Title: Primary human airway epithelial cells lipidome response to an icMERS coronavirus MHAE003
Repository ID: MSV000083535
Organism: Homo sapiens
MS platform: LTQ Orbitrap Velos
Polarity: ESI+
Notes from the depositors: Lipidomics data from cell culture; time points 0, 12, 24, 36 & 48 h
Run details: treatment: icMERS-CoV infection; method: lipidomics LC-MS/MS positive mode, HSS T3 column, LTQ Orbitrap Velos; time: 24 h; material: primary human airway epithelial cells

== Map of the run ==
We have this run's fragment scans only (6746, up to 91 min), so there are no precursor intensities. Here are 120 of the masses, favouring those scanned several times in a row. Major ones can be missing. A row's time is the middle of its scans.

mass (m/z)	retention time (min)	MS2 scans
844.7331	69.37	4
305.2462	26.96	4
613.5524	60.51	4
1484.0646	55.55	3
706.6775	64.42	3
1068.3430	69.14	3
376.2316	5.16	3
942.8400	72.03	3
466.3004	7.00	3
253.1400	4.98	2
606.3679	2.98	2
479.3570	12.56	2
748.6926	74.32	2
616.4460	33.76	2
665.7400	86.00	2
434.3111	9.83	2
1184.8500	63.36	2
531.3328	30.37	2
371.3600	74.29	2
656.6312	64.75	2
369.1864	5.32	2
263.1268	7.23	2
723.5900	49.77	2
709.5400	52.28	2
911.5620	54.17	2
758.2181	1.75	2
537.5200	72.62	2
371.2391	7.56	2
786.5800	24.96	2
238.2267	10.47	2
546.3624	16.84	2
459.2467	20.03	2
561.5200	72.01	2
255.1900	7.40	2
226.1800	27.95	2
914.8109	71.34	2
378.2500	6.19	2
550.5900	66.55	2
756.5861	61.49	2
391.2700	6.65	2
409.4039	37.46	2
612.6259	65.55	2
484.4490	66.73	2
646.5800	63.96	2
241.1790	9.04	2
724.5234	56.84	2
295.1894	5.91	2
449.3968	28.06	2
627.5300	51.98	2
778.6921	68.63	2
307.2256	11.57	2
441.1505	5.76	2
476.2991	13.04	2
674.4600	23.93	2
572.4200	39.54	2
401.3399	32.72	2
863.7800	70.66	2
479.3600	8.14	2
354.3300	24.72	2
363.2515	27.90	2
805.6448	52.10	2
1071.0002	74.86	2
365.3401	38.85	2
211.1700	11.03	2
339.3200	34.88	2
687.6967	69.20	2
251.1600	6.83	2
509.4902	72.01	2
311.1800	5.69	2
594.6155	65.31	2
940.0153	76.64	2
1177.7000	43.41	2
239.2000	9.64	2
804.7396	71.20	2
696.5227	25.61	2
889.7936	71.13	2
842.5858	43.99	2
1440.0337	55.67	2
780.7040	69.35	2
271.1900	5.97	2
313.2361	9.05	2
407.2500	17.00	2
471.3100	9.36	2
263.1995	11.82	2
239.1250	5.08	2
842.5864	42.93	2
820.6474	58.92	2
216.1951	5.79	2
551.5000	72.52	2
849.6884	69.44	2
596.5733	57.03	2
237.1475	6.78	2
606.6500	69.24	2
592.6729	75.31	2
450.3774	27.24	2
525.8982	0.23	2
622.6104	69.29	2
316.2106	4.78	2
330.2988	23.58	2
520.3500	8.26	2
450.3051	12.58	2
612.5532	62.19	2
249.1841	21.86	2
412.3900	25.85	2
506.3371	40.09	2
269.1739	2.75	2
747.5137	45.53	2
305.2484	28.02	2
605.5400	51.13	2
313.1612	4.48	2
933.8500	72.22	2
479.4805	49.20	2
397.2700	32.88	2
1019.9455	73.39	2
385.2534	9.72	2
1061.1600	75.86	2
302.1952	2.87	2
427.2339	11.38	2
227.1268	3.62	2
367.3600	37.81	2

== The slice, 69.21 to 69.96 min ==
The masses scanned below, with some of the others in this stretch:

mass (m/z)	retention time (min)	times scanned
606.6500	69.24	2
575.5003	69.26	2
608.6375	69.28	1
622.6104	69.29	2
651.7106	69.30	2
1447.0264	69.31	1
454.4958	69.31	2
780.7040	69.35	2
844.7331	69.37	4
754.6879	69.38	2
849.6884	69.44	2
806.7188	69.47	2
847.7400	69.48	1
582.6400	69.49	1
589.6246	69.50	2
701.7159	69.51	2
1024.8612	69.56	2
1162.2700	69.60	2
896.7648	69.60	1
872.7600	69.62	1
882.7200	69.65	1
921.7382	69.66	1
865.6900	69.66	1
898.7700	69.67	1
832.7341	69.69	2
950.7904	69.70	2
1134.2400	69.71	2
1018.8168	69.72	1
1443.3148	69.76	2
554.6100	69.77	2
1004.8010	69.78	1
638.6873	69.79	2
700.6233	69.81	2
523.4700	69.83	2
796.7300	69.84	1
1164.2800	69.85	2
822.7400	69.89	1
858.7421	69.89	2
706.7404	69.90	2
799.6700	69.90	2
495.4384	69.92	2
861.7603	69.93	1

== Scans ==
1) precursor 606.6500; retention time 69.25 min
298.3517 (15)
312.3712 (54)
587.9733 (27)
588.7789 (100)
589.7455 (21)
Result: Reads as inorganic or metal-containing ion. Confidence 0.65.

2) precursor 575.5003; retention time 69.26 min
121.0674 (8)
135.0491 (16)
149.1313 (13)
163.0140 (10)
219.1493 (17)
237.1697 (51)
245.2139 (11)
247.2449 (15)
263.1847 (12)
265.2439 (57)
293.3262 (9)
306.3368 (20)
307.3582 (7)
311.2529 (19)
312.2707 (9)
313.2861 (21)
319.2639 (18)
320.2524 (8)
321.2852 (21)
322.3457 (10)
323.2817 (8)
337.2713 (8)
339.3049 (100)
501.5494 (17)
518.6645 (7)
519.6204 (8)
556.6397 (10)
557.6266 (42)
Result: Tentative composition C37H67O4+.

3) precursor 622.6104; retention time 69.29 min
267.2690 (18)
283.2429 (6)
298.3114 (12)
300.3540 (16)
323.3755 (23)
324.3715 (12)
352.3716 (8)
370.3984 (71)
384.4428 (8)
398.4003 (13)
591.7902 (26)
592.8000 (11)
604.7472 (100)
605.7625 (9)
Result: Tentative composition C40H80NO3+.

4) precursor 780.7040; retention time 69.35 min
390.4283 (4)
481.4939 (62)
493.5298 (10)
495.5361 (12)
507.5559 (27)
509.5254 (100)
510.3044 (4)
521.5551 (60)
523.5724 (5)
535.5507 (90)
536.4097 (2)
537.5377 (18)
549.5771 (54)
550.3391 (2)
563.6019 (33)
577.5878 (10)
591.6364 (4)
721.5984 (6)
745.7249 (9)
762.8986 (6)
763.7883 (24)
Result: Tentative composition C48H94NO6+.

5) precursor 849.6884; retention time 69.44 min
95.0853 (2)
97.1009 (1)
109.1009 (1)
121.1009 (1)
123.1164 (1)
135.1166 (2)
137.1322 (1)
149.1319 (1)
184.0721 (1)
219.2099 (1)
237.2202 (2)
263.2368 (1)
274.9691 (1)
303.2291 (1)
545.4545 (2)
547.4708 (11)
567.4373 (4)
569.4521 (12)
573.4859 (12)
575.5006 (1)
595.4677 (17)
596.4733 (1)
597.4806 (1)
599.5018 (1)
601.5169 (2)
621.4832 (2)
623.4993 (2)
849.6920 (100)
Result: Tentative composition C53H94NaO6+.
Fragment ions:
95.0853 = C7H11+
97.1009 = C7H13+
109.1009 = C8H13+
121.1009 = C9H13+
123.1164 = C9H15+
135.1166 = C10H15+
137.1322 = C10H17+
219.2099 = C16H27+
237.2202 = C16H29O+
597.4806 = C37H66NaO4+
621.4832 = C39H66NaO4+
849.6920 = precursor

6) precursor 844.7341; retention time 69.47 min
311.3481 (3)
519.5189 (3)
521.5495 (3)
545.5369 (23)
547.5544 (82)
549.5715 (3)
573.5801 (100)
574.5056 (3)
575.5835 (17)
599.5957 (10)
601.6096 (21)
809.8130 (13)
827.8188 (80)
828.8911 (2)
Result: Composition C53H98NO6+; not identified further. This scan alone may not settle the call.

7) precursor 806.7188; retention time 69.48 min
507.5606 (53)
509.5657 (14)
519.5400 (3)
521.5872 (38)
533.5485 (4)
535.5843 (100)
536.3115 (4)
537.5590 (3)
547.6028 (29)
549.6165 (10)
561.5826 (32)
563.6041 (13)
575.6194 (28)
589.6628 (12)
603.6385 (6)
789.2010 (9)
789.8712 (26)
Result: Composition C50H96NO6+; not identified further. This scan alone may not settle the call.

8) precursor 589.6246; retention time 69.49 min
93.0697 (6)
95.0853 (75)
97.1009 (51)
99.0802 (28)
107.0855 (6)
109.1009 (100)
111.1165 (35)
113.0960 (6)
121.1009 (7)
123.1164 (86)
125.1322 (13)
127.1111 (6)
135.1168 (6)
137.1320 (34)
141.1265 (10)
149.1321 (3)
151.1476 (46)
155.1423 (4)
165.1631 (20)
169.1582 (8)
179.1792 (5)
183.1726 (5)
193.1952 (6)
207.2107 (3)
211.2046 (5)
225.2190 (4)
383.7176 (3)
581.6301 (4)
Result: Tentative composition C41H81O+. Confidence 0.52.
Fragment ions:
93.0697 = C7H9+
95.0853 = C7H11+
97.1009 = C7H13+
99.0802 = C6H11O+
107.0855 = C8H11+
109.1009 = C8H13+
111.1165 = C8H15+
113.0960 = C7H13O+
121.1009 = C9H13+
123.1164 = C9H15+
125.1322 = C9H17+
127.1111 = C8H15O+
135.1168 = C10H15+
137.1320 = C10H17+
141.1265 = C9H17O+
151.1476 = C11H19+
155.1423 = C10H19O+
165.1631 = C12H21+
169.1582 = C11H21O+
179.1792 = C13H23+
193.1952 = C14H25+
211.2046 = C14H27O+

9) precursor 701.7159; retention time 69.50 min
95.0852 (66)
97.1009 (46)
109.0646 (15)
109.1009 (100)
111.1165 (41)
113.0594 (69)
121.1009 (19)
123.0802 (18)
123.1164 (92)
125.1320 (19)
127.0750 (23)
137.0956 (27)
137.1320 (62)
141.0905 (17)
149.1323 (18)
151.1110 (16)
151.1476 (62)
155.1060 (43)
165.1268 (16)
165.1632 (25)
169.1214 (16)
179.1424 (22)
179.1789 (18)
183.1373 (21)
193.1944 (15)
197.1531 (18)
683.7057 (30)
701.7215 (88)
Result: Losses from the precursor: H2O to 683.7057. Tentative formulas, best first: C48H93O2+ 0.88. Assuming C48H93O2+: fragments: 683.7057 C48H91O+, 197.1531 C12H21O2+, 193.1944 C14H25+, 183.1373 C11H19O2+, 179.1789 C13H23+, 179.1424 C12H19O+, 169.1214 C10H17O2+, 165.1632 C12H21+, 165.1268 C11H17O+, 155.1060 C9H15O2+, 151.1476 C11H19+, 151.1110 C10H15O+, 149.1323 C11H17+, 141.0905 C8H13O2+, 137.1320 C10H17+, 137.0956 C9H13O+, 127.0750 C7H11O2+, 125.1320 C9H17+, 123.1164 C9H15+, 123.0802 C8H11O+, 121.1009 C9H13+, 113.0594 C6H9O2+, 111.1165 C8H15+, 109.1009 C8H13+, 109.0646 C7H9O+, 97.1009 C7H13+, 95.0852 C7H11+.

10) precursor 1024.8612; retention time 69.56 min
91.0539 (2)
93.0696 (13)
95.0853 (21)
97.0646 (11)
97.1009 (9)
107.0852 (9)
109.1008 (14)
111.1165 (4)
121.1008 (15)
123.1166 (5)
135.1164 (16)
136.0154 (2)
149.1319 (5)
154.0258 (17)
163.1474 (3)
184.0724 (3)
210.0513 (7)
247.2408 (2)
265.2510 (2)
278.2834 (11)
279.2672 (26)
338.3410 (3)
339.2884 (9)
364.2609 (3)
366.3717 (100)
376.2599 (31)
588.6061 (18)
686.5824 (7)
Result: Small ions: 149.1319 C11H17+, 135.1164 C10H15+, 123.1166 C9H15+, 121.1008 C9H13+, 109.1008 C8H13+, 107.0852 C8H11+, 97.1009 C7H13+, 95.0853 C7H11+, 93.0696 C7H9+.

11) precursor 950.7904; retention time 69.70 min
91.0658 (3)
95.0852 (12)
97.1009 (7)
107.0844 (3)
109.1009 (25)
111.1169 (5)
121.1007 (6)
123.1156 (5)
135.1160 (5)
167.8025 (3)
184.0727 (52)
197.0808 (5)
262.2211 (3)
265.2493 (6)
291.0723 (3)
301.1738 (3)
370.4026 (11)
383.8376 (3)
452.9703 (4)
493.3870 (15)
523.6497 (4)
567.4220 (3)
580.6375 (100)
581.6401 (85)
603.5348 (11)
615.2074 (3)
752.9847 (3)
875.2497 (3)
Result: Small ions: 135.1160 C10H15+, 123.1156 C9H15+, 121.1007 C9H13+, 109.1009 C8H13+, 97.1009 C7H13+, 95.0852 C7H11+.

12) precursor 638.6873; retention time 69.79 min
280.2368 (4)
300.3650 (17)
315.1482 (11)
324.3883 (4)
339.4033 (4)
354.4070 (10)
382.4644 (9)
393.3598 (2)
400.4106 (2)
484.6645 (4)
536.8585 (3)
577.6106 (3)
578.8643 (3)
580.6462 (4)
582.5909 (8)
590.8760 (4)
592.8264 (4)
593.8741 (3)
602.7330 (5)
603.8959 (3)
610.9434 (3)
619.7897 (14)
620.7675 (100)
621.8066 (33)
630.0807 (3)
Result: Reads as inorganic or metal-containing ion. Confidence 0.65.

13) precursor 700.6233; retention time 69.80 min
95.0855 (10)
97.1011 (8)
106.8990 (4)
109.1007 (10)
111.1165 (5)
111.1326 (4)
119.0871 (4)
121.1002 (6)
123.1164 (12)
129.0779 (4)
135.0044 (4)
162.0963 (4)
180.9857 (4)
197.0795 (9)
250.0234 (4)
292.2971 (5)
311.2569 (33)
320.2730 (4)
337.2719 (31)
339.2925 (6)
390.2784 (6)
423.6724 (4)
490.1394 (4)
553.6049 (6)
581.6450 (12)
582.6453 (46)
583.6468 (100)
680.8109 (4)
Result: Small ions: 123.1164 C9H15+, 121.1002 C9H13+, 109.1007 C8H13+, 97.1011 C7H13+, 95.0855 C7H11+.

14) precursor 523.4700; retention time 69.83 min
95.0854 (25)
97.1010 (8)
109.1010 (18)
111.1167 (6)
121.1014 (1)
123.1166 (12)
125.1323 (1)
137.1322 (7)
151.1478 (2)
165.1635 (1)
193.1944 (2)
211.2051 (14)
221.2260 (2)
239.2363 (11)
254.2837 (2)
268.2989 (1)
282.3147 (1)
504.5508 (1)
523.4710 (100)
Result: Tentative composition C33H63O4+.
Fragment ions:
95.0854 = C7H11+
97.1010 = C7H13+
109.1010 = C8H13+
111.1167 = C8H15+
123.1166 = C9H15+
125.1323 = C9H17+
137.1322 = C10H17+
151.1478 = C11H19+
193.1944 = C14H25+
211.2051 = C14H27O+
221.2260 = C16H29+
239.2363 = C16H31O+
523.4710 = precursor

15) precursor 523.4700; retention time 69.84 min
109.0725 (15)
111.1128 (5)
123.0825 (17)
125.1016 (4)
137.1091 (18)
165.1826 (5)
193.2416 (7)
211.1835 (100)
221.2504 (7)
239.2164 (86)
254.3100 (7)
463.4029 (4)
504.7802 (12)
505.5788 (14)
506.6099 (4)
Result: Composition C33H63O4+; not identified further. This scan alone may not settle the call.

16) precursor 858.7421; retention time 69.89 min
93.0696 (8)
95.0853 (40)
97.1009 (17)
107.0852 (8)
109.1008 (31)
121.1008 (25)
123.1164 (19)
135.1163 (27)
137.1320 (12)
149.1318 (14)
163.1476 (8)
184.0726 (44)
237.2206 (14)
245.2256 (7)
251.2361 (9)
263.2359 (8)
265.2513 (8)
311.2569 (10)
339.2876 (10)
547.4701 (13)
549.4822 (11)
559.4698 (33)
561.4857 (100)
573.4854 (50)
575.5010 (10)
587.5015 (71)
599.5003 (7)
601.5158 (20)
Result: Small ions: 163.1476 C12H19+, 149.1318 C11H17+, 137.1320 C10H17+, 135.1163 C10H15+, 123.1164 C9H15+, 121.1008 C9H13+, 109.1008 C8H13+, 107.0852 C8H11+, 97.1009 C7H13+, 95.0853 C7H11+, 93.0696 C7H9+.

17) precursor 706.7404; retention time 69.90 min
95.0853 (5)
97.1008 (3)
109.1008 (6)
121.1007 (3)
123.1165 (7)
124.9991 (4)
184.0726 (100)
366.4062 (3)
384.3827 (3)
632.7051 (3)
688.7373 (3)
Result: Small ions: 123.1165 C9H15+, 109.1008 C8H13+.

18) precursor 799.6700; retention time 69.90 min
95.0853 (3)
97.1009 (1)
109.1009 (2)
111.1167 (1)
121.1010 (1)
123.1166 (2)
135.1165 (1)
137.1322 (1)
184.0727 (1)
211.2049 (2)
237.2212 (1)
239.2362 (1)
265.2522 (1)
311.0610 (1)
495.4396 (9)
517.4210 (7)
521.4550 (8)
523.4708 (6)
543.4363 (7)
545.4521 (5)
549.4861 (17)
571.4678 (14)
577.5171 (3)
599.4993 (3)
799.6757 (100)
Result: Small ions: 123.1166 C9H15+, 121.1010 C9H13+, 109.1009 C8H13+, 97.1009 C7H13+, 95.0853 C7H11+.

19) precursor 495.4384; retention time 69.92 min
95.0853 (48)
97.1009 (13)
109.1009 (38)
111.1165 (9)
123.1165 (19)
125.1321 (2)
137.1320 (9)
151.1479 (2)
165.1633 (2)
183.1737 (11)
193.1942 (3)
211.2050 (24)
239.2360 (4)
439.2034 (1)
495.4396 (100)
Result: Tentative composition C31H59O4+.
Fragment ions:
95.0853 = C7H11+
97.1009 = C7H13+
109.1009 = C8H13+
111.1165 = C8H15+
123.1165 = C9H15+
137.1320 = C10H17+
151.1479 = C11H19+
165.1633 = C12H21+
183.1737 = C12H23O+
193.1942 = C14H25+
211.2050 = C14H27O+
239.2360 = C16H31O+
495.4396 = precursor

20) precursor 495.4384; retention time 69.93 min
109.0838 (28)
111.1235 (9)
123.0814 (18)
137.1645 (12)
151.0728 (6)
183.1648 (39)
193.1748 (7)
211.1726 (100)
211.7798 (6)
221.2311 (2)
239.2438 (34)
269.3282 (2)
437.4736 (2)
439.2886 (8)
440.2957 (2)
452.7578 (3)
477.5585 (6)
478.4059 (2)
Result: Composition C31H59O4+; not identified further. This scan alone may not settle the call. Much of the strong signal is not assigned to this ion.

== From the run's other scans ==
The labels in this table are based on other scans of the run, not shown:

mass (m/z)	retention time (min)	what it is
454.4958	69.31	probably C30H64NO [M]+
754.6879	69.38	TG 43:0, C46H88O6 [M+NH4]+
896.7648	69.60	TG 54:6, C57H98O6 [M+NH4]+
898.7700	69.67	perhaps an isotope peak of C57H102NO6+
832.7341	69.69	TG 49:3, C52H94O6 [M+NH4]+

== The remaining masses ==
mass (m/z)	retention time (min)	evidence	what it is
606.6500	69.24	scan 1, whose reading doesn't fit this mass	unassigned
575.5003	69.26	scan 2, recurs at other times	tentatively C37H67O4+ (perhaps background, or a peak's tail)
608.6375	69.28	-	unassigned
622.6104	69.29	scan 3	tentatively C40H80NO3+
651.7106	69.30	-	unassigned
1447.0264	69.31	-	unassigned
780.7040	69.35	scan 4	tentatively C48H94NO6+
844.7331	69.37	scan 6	probably C53H98NO6+
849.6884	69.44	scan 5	tentatively C53H94NaO6+
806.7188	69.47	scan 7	probably C50H96NO6+
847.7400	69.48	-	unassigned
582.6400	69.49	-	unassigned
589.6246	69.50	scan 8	tentatively C41H81O+
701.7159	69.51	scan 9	unassigned
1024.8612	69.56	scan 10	unassigned
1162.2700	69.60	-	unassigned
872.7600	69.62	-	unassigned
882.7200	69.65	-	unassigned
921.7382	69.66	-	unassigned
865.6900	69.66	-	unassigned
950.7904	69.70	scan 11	unassigned
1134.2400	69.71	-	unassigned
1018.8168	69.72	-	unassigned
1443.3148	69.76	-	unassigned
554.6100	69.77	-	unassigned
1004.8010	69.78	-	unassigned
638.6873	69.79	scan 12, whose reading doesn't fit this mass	unassigned
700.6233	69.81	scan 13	unassigned
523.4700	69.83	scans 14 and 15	tentatively C33H63O4+
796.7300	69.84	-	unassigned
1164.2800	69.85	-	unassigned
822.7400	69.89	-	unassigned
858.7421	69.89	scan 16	unassigned
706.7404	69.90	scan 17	unassigned
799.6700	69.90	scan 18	unassigned
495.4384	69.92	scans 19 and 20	tentatively C31H59O4+
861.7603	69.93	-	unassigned